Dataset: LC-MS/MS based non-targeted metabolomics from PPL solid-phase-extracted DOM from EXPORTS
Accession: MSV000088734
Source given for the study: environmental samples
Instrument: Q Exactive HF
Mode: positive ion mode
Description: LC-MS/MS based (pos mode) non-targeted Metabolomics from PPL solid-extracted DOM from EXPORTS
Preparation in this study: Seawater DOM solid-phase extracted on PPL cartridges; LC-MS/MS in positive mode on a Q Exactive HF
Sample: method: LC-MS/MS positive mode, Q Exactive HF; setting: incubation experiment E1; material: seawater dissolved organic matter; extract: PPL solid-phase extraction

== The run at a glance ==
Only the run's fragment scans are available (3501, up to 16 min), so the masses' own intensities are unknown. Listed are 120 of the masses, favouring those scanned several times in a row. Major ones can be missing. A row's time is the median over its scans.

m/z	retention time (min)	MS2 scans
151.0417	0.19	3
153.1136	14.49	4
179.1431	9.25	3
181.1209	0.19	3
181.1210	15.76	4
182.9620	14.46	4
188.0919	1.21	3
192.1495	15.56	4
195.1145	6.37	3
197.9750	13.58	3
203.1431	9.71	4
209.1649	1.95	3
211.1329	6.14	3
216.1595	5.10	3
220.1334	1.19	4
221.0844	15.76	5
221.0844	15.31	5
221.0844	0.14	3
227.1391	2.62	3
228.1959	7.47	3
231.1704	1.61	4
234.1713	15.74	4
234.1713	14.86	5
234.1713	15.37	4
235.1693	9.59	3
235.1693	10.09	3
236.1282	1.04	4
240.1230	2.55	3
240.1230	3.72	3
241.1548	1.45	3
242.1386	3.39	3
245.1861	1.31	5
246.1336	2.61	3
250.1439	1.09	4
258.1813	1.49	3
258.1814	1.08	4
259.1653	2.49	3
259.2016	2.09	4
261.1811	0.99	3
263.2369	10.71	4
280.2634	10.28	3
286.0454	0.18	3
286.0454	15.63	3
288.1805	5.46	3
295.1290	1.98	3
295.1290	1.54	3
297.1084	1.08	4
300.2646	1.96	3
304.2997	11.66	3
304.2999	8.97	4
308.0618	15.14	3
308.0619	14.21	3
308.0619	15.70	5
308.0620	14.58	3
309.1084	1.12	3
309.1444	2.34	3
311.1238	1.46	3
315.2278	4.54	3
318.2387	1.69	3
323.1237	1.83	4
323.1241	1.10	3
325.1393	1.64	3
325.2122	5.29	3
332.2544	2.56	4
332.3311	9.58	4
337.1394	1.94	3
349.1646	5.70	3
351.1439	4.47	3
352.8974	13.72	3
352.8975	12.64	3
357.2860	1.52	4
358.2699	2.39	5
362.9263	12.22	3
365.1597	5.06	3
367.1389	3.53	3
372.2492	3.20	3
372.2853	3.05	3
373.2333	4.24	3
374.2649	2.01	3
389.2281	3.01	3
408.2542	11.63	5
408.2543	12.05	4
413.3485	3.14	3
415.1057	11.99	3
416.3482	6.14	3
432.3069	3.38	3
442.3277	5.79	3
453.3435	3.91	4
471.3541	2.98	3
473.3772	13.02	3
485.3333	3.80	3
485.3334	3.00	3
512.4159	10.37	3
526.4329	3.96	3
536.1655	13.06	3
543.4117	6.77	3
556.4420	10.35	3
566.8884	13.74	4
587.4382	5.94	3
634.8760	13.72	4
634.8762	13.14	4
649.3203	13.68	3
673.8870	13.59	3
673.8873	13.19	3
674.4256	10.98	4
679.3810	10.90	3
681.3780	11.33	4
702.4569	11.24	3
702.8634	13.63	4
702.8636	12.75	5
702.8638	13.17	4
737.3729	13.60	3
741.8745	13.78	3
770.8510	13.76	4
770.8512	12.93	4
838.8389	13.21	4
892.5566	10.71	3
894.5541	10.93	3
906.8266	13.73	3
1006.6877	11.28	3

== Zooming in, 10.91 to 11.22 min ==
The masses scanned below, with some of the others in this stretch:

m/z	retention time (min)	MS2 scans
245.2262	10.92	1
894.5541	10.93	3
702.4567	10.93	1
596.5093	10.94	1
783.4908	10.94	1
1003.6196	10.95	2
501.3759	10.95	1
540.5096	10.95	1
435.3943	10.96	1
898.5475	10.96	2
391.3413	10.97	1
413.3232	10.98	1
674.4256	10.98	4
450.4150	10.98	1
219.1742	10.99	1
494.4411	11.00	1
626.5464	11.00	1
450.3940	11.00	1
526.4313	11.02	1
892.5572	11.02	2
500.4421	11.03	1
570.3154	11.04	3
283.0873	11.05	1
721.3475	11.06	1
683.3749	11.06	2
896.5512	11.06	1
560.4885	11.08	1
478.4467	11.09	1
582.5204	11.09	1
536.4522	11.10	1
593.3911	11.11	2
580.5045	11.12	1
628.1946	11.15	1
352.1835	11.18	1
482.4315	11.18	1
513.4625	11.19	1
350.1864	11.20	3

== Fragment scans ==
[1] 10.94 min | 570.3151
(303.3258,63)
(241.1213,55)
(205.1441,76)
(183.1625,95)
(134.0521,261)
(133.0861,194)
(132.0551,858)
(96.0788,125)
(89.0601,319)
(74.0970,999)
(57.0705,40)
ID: Small ions: 133.0861 C6H13O3+, 89.0601 C4H9O2+, 74.0970 C4H12N+. Often a marker: 133.0861 (polyethylene glycol unit), 89.0601 (polyethylene glycol unit); isomers are possible. No formula scored well. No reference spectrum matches.

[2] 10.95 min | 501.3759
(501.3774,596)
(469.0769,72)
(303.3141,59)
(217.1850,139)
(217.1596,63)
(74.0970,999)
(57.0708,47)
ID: The ion is C26H54NaO7+. This ion alone may not settle the call. Much of the strong signal is not assigned to this ion.

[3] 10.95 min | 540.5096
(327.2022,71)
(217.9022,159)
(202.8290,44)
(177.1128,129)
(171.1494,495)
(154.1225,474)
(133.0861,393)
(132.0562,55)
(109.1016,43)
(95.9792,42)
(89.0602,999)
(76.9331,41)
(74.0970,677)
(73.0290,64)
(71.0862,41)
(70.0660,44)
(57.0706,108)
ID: Small ions: 171.1494 C9H19N2O+, 133.0861 C6H13O3+, 132.0562 C7H6N3+, 89.0602 C4H9O2+, 74.0970 C4H12N+, 73.0290 C3H5O2+. Often a marker: 133.0861 (polyethylene glycol unit), 89.0602 (polyethylene glycol unit); isomers are possible. No formula scored well. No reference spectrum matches.

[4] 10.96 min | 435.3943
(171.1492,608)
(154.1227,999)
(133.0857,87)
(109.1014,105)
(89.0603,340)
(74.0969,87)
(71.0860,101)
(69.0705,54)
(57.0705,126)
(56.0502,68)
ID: The ion is C27H51N2O2+. Confidence 1.00.
Peak formulas, by exact mass:
  171.1492: C9H19N2O+
  154.1227: C9H16NO+
  109.1014: C8H13+
  74.0969: C4H12N+
  71.0860: C5H11+
  69.0705: C5H9+
  57.0705: C4H9+
  56.0502: C3H6N+

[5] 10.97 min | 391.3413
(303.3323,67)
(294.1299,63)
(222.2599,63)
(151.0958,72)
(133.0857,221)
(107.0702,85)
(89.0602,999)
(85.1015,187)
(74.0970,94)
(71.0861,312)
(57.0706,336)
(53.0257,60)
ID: Tentatively 2-[2-[2-(2-tetradecoxyethoxy)ethoxy]ethoxy]ethanol, CCCCCCCCCCCCCCOCCOCCOCCOCCO or a related isomer (C22H46O5, [M+H]+). Confidence 0.63. Class: Organooxygen compounds.
Peak formulas, by exact mass:
  107.0702: C4H11O3+
  85.1015: C6H13+
  71.0861: C5H11+
  57.0706: C4H9+

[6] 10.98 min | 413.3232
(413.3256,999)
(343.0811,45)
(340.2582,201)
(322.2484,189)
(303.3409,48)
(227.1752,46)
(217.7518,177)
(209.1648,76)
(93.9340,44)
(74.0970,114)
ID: Elutes with scan 5, and the two masses fit one molecule, C22H46O5, as [M+H]+ there and [M+Na]+ here. The ion is then C22H46NaO5+.

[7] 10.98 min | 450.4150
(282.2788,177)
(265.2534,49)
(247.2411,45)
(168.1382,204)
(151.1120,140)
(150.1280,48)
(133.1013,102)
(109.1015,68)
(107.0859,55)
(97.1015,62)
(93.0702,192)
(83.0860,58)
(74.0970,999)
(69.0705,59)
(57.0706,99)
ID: Small ions: 168.1382 C10H18NO+, 151.1120 C10H15O+, 133.1013 C10H13+, 109.1015 C8H13+, 107.0859 C8H11+, 97.1015 C7H13+, 93.0702 C7H9+, 83.0860 C6H11+, 74.0970 C4H12N+, 69.0705 C5H9+. No formula scored well. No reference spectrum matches.

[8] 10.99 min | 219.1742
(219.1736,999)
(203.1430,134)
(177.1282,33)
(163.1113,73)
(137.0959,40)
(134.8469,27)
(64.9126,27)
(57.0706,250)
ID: Ion C15H23O+, likely [M+H]+ of C15H22O; structure open. Confidence 0.96.
Peak formulas, by exact mass:
  219.1736: precursor
  203.1430: C14H19O+ (loss of CH4)
  177.1282: C12H17O+ (loss of C3H6)
  163.1113: C11H15O+ (loss of C4H8)
  137.0959: C9H13O+ (loss of C6H10)
  57.0706: C4H9+
Structure candidates for C15H22O [M+H]+, most likely first:
  3,5-Di-tert-butylbenzaldehyde, CC(C)(C)c1cc(C=O)cc(C(C)(C)C)c1 13%
  other 87%

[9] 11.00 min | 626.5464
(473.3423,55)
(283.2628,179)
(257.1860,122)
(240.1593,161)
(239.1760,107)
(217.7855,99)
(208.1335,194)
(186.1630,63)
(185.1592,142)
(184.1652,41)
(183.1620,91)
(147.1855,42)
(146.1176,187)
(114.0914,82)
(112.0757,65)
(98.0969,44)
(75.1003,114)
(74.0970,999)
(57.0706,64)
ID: Small ions: 146.1176 C7H16NO2+, 114.0914 C6H12NO+, 112.0757 C6H10NO+, 74.0970 C4H12N+. No formula scored well. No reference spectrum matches.

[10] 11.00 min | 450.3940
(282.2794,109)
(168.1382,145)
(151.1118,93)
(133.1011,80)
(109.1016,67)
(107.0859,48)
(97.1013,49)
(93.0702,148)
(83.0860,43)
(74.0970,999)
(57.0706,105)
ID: Best ion formula, uncertain: C28H52NO3+. Confidence 0.84.
Peak formulas, by exact mass:
  282.2794: C18H36NO+
  168.1382: C10H18NO+
  151.1118: C10H15O+
  133.1011: C10H13+
  109.1016: C8H13+
  107.0859: C8H11+
  97.1013: C7H13+
  93.0702: C7H9+
  83.0860: C6H11+
  74.0970: C4H12N+
  57.0706: C4H9+

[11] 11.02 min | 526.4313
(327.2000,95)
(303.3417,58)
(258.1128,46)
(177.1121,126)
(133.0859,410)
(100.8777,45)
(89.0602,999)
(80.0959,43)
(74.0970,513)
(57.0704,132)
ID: Best ion formula, uncertain: C27H60NO8+. Confidence 0.62. Class: Organooxygen compounds.
Peak formulas, by exact mass:
  57.0704: C4H9+

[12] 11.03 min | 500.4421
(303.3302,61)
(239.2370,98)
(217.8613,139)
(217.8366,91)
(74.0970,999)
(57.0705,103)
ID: Small ions: 74.0970 C4H12N+. Candidate ion formulas, none certain: C28H58N3O4+ 0.16. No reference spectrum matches.

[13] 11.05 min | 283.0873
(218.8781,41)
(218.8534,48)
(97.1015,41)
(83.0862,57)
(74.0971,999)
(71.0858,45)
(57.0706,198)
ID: Small ions: 83.0862 C6H11+, 74.0971 C4H12N+. No formula scored well. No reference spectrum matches.

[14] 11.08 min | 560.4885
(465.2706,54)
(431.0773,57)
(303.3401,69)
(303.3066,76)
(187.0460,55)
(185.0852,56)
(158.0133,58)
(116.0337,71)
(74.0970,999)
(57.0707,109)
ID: Small ions: 74.0970 C4H12N+. Candidate ion formulas, none certain: C32H66NO6+ 0.28. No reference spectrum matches.

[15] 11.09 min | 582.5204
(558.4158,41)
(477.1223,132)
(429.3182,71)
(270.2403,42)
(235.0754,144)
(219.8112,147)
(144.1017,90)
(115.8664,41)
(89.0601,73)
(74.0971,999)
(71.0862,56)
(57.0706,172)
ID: Small ions: 89.0601 C4H9O2+, 74.0971 C4H12N+. Candidate ion formulas, none certain: C34H68N3O4+ 0.10. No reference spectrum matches.

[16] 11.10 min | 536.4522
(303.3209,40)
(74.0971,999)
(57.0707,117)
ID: Best ion formula, uncertain: C29H62NO7+. This ion alone may not settle the call. Confidence 0.90.
Peak formulas, by exact mass:
  74.0971: C4H12N+
  57.0707: C4H9+

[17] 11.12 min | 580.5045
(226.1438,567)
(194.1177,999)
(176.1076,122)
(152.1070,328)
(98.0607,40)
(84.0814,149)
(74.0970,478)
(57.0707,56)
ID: Small ions: 152.1070 C9H14NO+, 84.0814 C5H10N+, 74.0970 C4H12N+. Candidate ion formulas, none certain: C34H66N3O4+ 0.28. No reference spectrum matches.

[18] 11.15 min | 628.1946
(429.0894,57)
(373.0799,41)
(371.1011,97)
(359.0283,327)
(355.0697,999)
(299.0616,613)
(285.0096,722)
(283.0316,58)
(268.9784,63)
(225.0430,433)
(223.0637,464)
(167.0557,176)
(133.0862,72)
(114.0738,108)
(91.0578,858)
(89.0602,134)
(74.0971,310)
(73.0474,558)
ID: Likely siloxane background ion. Confidence 0.95.

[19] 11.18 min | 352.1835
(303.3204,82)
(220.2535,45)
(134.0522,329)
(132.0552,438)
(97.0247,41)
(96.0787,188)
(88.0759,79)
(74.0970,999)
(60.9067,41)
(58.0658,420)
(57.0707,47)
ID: Small ions: 88.0759 C4H10NO+, 74.0970 C4H12N+. No formula scored well. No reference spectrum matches.

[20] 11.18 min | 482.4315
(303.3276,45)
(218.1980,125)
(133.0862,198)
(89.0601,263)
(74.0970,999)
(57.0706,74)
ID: Small ions: 133.0862 C6H13O3+, 89.0601 C4H9O2+, 74.0970 C4H12N+. Often a marker: 133.0862 (polyethylene glycol unit), 89.0601 (polyethylene glycol unit); isomers are possible. No formula scored well. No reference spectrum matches.

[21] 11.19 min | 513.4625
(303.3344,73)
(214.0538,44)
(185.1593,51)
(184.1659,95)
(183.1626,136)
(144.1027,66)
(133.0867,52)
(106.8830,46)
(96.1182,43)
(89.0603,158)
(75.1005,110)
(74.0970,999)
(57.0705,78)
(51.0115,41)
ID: Candidate ion formulas, none certain: C30H61N2O4+ 0.64. If right, neutral C30H60N2O4, [M+H]+. If C30H61N2O4+: assigned product ions: 144.1027 C7H14NO2+, 74.0970 C4H12N+, 57.0705 C4H9+. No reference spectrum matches.

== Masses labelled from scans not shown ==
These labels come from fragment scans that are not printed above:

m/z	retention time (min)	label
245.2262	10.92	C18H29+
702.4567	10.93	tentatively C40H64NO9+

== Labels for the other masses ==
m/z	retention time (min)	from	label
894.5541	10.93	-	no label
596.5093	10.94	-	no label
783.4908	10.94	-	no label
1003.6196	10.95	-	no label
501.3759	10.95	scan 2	probably C26H54NaO7+ (the spectrum may be mixed)
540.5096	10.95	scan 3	no label
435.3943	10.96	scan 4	C27H51N2O2+
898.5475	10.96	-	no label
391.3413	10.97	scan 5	tentatively 2-[2-[2-(2-tetradecoxyethoxy)ethoxy]ethoxy]ethanol or an isomer, C22H46O5 [M+H]+, usually a lab contaminant
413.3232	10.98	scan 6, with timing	probably [M+Na]+ of the molecule that gives 391.3413 (C22H46O5), usually a lab contaminant
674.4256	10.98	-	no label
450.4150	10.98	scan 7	no label
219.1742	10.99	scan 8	probably C15H22O [M+H]+
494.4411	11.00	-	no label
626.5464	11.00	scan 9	no label
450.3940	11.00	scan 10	tentatively C28H52NO3+
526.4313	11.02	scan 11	tentatively C27H60NO8+, in a PEG-type series, so probably a contaminant
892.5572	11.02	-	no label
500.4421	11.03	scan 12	no label
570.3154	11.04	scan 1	no label
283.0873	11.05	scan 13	no label
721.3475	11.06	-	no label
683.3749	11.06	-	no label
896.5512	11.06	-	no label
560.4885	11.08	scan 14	no label
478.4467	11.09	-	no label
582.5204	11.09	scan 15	no label
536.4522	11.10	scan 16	tentatively C29H62NO7+
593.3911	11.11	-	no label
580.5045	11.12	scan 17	no label
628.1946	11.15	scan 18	probably a siloxane background ion
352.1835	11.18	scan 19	no label
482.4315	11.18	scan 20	no label
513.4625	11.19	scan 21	no label
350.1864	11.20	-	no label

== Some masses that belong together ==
- At 10.97 min, 2 masses probably come from one molecule, tentatively 2-[2-[2-(2-tetradecoxyethoxy)ethoxy]ethoxy]ethanol or an isomer (C22H46O5), usually a lab contaminant: 391.3413 [M+H]+ and 413.3232 [M+Na]+.